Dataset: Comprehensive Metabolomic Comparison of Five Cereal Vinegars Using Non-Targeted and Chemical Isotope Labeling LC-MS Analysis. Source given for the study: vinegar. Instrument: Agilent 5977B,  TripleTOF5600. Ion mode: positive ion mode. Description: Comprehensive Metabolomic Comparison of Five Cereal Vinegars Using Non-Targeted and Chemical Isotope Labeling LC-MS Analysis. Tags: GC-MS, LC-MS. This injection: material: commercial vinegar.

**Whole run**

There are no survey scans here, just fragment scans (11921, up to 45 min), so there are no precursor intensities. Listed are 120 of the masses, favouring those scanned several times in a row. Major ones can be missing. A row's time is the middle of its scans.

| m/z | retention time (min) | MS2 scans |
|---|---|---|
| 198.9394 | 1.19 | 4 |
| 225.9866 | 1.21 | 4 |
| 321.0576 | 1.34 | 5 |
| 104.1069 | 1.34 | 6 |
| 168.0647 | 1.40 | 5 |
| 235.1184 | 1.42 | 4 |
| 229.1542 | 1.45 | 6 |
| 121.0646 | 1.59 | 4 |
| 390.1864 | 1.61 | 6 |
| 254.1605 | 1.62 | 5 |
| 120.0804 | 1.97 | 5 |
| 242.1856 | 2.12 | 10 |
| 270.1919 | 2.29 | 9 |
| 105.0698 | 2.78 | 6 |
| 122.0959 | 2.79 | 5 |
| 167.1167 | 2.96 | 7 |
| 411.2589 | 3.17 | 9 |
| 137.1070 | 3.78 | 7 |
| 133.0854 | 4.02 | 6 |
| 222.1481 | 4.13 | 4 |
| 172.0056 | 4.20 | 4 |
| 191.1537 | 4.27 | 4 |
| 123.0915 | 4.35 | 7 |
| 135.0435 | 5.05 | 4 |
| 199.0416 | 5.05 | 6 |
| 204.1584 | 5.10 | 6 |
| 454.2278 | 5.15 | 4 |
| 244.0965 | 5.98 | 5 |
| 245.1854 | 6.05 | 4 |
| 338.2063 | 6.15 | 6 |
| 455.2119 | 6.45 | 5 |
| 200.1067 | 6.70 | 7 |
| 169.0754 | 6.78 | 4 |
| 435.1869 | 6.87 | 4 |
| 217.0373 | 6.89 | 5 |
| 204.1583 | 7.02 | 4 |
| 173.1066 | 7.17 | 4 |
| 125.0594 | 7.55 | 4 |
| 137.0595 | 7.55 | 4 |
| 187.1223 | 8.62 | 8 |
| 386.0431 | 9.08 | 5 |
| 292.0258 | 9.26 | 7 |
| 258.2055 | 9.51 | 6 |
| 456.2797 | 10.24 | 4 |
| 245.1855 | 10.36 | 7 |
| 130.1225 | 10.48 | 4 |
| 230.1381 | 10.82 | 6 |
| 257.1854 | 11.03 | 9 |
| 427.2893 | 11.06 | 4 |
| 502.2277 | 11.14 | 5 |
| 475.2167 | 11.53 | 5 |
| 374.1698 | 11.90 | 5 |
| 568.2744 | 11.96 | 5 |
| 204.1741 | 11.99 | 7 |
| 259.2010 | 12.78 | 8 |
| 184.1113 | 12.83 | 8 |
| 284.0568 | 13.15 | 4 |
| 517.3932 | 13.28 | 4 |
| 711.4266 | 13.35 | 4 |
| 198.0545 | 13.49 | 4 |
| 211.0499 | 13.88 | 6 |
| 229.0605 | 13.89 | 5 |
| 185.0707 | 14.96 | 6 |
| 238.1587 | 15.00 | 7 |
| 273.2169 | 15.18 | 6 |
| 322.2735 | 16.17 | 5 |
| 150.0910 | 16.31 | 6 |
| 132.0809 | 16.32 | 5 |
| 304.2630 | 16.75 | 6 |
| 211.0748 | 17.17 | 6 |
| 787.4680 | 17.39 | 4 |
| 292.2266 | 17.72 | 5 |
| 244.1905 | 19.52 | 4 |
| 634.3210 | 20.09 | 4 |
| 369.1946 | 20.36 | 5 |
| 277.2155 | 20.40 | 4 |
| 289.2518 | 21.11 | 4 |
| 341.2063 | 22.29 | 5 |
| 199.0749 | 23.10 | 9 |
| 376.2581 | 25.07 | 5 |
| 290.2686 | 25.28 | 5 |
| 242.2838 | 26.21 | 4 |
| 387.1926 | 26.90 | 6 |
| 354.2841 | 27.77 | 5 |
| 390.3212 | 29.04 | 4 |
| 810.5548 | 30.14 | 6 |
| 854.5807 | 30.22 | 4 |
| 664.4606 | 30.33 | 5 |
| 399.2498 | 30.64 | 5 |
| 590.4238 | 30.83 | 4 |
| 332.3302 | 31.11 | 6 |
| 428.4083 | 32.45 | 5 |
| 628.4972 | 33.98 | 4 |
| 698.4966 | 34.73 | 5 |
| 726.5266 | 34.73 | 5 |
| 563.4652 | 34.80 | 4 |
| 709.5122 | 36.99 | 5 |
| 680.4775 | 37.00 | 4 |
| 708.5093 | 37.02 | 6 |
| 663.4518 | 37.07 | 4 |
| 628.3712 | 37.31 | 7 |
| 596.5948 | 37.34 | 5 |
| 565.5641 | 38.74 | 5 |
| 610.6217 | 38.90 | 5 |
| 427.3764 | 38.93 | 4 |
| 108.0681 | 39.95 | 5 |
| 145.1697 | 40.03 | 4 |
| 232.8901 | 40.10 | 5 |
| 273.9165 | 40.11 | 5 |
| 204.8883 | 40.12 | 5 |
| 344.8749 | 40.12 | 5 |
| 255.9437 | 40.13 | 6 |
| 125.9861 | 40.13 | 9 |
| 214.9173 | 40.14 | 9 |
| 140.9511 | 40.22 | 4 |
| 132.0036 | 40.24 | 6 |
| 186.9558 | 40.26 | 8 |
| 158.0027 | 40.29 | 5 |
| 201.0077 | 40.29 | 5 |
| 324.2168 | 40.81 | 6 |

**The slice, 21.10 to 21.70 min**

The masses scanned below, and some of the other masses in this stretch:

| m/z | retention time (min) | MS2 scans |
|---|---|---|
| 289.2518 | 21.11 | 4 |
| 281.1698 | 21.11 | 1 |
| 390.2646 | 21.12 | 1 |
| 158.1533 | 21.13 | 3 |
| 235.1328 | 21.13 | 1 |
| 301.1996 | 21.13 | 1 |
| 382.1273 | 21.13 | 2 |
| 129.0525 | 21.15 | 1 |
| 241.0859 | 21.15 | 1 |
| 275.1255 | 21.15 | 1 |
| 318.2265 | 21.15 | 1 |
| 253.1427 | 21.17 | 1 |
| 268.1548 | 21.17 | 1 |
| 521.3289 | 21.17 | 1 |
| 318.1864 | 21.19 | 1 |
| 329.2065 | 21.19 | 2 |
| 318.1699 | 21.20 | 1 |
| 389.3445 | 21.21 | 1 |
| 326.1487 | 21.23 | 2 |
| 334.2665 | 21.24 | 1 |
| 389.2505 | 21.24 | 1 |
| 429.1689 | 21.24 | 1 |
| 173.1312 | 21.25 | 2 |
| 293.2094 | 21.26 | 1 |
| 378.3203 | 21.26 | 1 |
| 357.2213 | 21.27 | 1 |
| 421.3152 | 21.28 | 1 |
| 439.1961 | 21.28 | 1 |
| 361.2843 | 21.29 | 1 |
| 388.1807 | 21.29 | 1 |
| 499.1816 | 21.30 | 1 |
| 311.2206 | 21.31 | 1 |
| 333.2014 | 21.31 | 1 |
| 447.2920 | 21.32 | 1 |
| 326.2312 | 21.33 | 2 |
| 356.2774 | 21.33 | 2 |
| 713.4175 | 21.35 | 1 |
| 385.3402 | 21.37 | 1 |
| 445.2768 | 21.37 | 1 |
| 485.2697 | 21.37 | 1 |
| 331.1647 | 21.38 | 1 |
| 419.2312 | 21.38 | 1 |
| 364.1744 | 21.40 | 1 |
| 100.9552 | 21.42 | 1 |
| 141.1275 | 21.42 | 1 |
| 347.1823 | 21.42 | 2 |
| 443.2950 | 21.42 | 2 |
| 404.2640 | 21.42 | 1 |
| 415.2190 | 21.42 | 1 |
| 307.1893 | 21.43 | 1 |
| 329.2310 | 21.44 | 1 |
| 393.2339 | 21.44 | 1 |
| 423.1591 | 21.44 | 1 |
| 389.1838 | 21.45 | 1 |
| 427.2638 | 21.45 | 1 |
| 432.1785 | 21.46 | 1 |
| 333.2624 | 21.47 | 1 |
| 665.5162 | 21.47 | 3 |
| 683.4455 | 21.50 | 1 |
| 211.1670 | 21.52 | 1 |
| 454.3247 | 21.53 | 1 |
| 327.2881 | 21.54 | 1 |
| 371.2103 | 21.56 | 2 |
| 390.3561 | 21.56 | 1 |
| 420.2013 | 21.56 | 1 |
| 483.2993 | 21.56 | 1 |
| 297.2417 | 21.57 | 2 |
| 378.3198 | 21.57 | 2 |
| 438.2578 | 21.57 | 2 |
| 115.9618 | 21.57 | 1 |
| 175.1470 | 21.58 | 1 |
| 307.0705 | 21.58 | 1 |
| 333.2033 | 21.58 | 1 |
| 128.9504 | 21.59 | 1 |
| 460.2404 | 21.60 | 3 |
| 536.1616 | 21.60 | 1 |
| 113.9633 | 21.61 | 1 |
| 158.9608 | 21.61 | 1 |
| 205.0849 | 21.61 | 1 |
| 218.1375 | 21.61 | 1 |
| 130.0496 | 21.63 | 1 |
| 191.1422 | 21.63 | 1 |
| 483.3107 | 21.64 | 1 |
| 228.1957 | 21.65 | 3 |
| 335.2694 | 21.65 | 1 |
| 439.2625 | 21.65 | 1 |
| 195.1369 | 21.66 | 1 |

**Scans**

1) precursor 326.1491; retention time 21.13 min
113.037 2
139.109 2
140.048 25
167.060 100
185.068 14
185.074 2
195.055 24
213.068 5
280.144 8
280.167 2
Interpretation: Ion C18H20N3O3+, likely [M+H]+ of C18H19N3O3; structure open.
Annotated peaks:
m/z 140.048 C10H6N+
m/z 167.060 C11H7N2+
m/z 195.055 C12H7N2O+
m/z 280.144 C17H18N3O+

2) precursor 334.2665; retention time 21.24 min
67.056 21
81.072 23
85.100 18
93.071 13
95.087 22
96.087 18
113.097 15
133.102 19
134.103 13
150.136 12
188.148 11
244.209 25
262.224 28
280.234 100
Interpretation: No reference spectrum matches. No formula scored well. Small ions: 133.102 C10H13+, 113.097 C7H13O+, 85.100 C6H13+.

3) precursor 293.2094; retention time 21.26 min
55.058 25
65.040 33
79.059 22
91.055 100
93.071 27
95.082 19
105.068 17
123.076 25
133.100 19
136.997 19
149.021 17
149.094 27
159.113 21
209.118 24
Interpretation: Best ion formula, uncertain: C18H29O3+.

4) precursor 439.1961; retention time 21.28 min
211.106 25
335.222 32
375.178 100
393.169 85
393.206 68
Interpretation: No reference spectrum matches. Ranked ion formulas (unconfirmed): C19H33N2NaO6P+, score 0.11.

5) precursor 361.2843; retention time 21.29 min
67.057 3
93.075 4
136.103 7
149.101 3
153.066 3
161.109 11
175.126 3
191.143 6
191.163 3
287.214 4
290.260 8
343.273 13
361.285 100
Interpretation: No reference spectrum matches. Ranked ion formulas (unconfirmed): C22H37N2O2+, score 0.90. If right, neutral C22H36N2O2, [M+H]+. Under C22H37N2O2+: fragments: 343.273 C22H35N2O+, 191.143 C13H19O+, 161.109 C10H13N2+, 153.066 C7H9N2O2+.

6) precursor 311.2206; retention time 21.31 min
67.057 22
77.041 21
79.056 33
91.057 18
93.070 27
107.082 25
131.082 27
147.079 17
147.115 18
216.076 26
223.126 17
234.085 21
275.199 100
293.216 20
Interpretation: Ion C18H31O4+, likely [M+H]+ of C18H30O4; structure open. Much of the strong signal is not assigned to this ion.

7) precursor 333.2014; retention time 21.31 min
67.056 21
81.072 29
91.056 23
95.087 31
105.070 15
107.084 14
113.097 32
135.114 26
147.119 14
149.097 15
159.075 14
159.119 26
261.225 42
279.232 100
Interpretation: Composition C18H30NaO4+; not identified further. This ion alone may not settle the call. Much of the strong signal is not assigned to this ion.

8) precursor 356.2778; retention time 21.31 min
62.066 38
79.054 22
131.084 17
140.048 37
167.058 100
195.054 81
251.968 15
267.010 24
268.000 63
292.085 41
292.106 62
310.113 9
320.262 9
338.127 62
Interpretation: Best ion formula, uncertain: C20H38NO4+. This scan alone may not settle the call.

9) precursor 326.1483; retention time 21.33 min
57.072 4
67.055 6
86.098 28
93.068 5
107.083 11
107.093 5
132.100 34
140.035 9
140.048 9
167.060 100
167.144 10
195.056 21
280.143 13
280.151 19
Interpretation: Ion C18H20N3O3+, likely [M+H]+ of C18H19N3O3; structure open. This scan alone may not settle the call.
Annotated peaks:
m/z 140.035 C6H6NO3+
m/z 167.060 C11H7N2+
m/z 195.056 C12H7N2O+
m/z 280.143 C17H18N3O+

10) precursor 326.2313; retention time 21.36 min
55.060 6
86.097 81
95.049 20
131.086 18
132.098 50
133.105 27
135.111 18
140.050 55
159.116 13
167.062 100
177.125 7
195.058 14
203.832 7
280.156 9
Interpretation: Best ion formula, uncertain: C18H32NO4+.

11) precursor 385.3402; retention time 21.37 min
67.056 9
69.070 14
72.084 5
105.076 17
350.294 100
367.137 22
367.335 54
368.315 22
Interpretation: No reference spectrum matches. Ranked ion formulas (unconfirmed): C22H45N2O3+, score 0.88. If right, neutral C22H44N2O3, [M+H]+. Under C22H45N2O3+: peaks explained: 368.315 C22H42NO3+, 367.335 C22H43N2O2+, 69.070 C5H9+. Mass differences fit NH3 to 368.315.

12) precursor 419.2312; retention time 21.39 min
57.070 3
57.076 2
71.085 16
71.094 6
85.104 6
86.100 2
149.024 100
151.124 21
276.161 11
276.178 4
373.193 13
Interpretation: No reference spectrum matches. Ranked ion formulas (unconfirmed): C26H31N2O3+, score 0.56. If right, neutral C26H30N2O3, [M+H]+. Under C26H31N2O3+: assigned ions: 373.193 C24H25N2O2+, 276.161 C16H22NO3+, 151.124 C9H15N2+, 149.024 C8H5O3+, 71.085 C5H11+.

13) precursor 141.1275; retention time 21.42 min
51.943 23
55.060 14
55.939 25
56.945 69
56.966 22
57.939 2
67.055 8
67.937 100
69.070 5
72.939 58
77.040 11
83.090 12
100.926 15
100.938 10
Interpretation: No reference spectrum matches. No formula scored well. Small ions: 69.070 C5H9+, 67.055 C5H7+.

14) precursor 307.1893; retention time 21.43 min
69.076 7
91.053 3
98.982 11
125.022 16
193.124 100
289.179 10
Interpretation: Best ion formula, uncertain: C18H27O4+.
Annotated peaks:
m/z 125.022 C6H5O3+
m/z 193.124 C12H17O2+
m/z 289.179 C18H25O3+

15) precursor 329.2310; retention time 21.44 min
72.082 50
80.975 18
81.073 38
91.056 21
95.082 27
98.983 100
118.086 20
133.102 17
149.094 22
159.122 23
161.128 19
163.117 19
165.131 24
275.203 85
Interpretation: Ion C18H33O5+, likely [M+H]+ of C18H32O5; structure open. Much of the strong signal is not assigned to this ion.

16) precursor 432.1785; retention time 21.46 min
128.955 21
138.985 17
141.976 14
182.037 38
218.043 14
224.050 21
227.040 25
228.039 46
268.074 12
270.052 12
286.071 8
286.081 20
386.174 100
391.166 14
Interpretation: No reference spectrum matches. Ranked ion formulas (unconfirmed): C18H30N3O7S+, score 0.33. Mass differences fit CH2O2 to 386.174.

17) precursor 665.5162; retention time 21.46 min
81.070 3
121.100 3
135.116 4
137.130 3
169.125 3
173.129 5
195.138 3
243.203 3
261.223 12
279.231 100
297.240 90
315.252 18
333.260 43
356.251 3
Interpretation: Composition C36H73O10+; not identified further. Likely class: Fatty Acyls.
Annotated peaks:
m/z 135.116 C10H15+
m/z 261.223 C18H29O+
m/z 279.231 C18H31O2+
m/z 315.252 C18H35O4+
m/z 333.260 C25H33+

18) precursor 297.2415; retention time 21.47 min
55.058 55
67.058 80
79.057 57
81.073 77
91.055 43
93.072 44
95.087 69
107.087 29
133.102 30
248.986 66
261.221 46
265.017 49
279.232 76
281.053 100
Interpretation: Composition C18H33O3+; not identified further. Much of the strong signal is not assigned to this ion.

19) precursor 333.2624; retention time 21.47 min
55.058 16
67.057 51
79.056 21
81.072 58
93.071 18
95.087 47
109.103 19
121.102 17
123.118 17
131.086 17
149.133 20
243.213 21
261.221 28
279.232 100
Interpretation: Ion C18H37O5+, likely [M+H]+ of C18H36O5; structure open. Likely class: Fatty Acyls.
Annotated peaks:
m/z 121.102 C9H13+
m/z 123.118 C9H15+
m/z 131.086 C10H11+
m/z 149.133 C11H17+
m/z 243.213 C18H27+
m/z 261.221 C18H29O+
m/z 279.232 C18H31O2+
Ranked candidates for C18H36O5 [M+H]+:
CCCCCC(O)C(O)CC(O)CCCCCCCCC(=O)O (in silico) (0.05)
9,10,13-trihydroxystearic acid, CCCCCC(O)CCC(O)C(O)CCCCCCCC(=O)O (0.04)
9,12,13-trihydroxyoctadecanoic acid, CCCCCC(O)C(O)CCC(O)CCCCCCCC(=O)O (in silico) (0.03)
something else (0.88)

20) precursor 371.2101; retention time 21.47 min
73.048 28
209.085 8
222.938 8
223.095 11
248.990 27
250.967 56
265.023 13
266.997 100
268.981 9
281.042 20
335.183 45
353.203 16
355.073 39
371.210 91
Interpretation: Reads as siloxane background ion.

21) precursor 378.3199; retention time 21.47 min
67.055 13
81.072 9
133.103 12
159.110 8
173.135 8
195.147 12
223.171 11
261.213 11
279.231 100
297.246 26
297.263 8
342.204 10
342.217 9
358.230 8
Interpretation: Best ion formula, uncertain: C20H44NO5+.
Annotated peaks:
m/z 67.055 C5H7+
m/z 279.231 C18H31O2+

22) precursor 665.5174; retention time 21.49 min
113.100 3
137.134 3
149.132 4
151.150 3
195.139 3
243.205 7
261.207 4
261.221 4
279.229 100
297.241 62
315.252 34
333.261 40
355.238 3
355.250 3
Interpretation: Composition C36H73O10+; not identified further. This ion alone may not settle the call.

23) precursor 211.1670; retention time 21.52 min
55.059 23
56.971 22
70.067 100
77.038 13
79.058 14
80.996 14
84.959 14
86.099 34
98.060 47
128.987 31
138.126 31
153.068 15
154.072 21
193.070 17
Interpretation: Best ion formula, uncertain: C13H23O2+. This spectrum alone may not be enough to confirm it. Much of the strong signal is not assigned to this ion.

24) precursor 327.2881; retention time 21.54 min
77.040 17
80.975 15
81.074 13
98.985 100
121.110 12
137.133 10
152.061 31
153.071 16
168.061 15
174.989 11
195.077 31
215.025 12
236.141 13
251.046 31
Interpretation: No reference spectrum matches. No formula scored well. Small ions: 137.133 C10H17+, 77.040 C6H5+.

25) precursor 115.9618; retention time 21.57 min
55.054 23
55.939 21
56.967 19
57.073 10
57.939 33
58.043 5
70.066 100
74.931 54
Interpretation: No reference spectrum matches. No formula scored well.

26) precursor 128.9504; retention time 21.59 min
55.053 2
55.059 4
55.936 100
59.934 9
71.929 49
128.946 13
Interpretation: Reads as inorganic or metal-containing ion.

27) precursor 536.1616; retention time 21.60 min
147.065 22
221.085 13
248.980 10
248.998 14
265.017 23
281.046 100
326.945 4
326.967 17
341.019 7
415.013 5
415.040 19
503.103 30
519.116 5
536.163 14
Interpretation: Reads as siloxane background ion.

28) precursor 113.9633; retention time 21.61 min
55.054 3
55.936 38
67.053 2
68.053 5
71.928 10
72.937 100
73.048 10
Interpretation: Reads as inorganic or metal-containing ion.

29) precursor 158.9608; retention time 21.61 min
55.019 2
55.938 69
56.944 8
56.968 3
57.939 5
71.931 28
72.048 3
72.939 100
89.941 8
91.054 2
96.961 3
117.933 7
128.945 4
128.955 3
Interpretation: Reads as inorganic or metal-containing ion.

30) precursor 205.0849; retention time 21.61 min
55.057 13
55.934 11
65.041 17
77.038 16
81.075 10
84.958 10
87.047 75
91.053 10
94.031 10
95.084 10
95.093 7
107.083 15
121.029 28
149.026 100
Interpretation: Composition C12H13O3+; not identified further. Much of the strong signal is not assigned to this ion.

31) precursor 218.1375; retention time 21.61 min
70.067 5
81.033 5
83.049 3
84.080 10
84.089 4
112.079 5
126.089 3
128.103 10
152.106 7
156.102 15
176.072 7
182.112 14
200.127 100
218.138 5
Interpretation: Composition C10H20NO4+; not identified further.
Annotated peaks:
m/z 81.033 C5H5O+
m/z 84.080 C5H10N+
m/z 152.106 C9H14NO+
m/z 156.102 C8H14NO2+
m/z 200.127 C10H18NO3+
m/z 218.138 C10H20NO4+ precursor

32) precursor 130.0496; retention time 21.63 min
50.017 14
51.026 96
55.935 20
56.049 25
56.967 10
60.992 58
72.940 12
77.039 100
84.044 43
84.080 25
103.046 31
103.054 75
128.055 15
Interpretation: Composition C5H8NO3+; not identified further.

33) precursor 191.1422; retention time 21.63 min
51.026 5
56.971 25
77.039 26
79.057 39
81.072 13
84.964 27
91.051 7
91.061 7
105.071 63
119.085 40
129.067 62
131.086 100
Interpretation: Ion C13H19O+, likely [M+H]+ of C13H18O; structure open.
Annotated peaks:
m/z 77.039 C6H5+
m/z 105.071 C8H9+
m/z 119.085 C9H11+
m/z 131.086 C10H11+

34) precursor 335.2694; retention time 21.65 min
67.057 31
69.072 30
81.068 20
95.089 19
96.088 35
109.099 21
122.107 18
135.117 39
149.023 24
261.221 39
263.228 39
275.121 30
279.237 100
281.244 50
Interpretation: Best ion formula, uncertain: C18H37O5+. The selected precursor is its M+2 isotope peak.

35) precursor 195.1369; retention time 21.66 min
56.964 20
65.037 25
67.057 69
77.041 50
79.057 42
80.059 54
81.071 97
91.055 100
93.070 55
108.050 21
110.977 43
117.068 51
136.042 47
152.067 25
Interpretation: Composition C12H19O2+; not identified further. Much of the strong signal is not assigned to this ion.

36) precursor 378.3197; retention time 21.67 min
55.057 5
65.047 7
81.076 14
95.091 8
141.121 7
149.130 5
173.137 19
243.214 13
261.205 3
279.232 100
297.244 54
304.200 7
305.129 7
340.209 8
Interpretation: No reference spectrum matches. Ranked ion formulas (unconfirmed): C20H44NO5+, score 0.39.

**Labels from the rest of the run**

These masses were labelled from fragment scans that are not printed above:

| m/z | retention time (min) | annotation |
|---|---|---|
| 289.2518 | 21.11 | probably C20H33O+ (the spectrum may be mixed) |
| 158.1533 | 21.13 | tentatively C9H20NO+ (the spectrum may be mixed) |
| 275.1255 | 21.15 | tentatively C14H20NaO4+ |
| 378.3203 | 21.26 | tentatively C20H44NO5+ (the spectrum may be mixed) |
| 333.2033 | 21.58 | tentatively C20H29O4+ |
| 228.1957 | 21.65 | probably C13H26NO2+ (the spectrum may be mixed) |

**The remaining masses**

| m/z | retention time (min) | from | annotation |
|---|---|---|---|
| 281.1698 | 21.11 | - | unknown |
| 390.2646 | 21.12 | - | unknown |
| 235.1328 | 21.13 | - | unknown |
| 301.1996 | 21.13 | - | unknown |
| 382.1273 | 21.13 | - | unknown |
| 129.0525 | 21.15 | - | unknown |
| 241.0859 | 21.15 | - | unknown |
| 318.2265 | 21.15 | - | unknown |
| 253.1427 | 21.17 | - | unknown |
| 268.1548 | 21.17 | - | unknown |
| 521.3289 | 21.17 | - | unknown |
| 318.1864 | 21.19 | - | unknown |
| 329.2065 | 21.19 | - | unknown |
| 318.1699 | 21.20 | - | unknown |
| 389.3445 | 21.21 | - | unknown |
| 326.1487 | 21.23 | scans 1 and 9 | probably C18H19N3O3 [M+H]+ |
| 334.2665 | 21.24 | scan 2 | unknown |
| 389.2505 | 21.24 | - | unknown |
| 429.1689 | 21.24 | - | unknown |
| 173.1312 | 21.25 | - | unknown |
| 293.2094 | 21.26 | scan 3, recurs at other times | tentatively C18H29O3+ (perhaps background, or a peak's tail) |
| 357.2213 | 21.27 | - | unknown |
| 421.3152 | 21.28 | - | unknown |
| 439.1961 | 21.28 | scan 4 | unknown |
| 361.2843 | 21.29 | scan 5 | unknown |
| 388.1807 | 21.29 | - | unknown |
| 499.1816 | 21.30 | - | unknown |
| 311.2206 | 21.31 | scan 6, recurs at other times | probably C18H30O4 [M+H]+ (the spectrum may be mixed) (perhaps background, or a peak's tail) |
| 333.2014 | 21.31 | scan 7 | probably C18H30NaO4+ (the spectrum may be mixed) |
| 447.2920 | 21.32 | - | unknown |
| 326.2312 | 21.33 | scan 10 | tentatively C18H32NO4+ |
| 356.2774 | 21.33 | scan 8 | tentatively C20H38NO4+ |
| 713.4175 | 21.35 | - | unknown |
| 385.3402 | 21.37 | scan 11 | unknown |
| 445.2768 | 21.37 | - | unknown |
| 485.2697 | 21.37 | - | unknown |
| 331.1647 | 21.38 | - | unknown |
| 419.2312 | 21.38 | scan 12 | unknown |
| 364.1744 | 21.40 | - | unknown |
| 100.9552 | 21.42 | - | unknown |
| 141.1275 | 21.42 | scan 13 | unknown |
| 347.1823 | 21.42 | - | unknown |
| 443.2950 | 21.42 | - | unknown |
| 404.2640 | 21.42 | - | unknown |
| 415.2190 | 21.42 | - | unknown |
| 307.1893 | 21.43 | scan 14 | tentatively C18H27O4+ |
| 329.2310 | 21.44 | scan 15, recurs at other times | probably C18H32O5 [M+H]+ (the spectrum may be mixed) (perhaps background, or a peak's tail) |
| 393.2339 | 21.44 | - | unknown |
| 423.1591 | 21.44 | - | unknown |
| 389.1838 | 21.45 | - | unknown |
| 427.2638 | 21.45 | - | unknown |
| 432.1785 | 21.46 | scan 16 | unknown |
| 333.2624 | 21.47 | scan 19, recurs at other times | probably C18H36O5 [M+H]+ (perhaps background, or a peak's tail) |
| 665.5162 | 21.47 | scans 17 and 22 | C36H73O10+ |
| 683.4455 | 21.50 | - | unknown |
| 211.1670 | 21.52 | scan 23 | tentatively C13H23O2+ (the spectrum may be mixed) |
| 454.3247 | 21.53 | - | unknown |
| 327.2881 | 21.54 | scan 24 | unknown |
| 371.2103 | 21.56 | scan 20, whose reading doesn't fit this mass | unknown |
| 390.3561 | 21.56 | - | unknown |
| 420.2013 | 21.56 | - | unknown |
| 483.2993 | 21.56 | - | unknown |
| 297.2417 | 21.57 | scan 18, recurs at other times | probably C18H33O3+ (the spectrum may be mixed) (perhaps background, or a peak's tail) |
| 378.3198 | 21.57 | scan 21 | tentatively C20H44NO5+ |
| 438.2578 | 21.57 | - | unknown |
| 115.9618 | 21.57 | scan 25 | unknown |
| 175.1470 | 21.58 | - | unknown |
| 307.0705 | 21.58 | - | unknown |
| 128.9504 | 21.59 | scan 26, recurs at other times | probably an inorganic or metal-containing ion (perhaps background, or a peak's tail) |
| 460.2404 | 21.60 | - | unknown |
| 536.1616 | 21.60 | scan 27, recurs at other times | probably a siloxane background ion (perhaps background, or a peak's tail) |
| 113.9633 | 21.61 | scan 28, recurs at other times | probably an inorganic or metal-containing ion (perhaps background, or a peak's tail) |
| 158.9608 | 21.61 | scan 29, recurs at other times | probably an inorganic or metal-containing ion (perhaps background, or a peak's tail) |
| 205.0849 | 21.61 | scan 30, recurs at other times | probably C12H13O3+ (the spectrum may be mixed) (perhaps background, or a peak's tail) |
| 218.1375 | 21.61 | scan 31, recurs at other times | C10H20NO4+ (perhaps background, or a peak's tail) |
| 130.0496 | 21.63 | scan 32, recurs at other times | probably C5H8NO3+ (perhaps background, or a peak's tail) |
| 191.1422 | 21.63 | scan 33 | probably C13H18O [M+H]+ |
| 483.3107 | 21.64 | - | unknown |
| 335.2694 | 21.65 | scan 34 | perhaps an isotope peak of C18H37O5+ |
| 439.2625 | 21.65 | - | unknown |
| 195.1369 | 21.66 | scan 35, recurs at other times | probably C12H19O2+ (the spectrum may be mixed) (perhaps background, or a peak's tail) |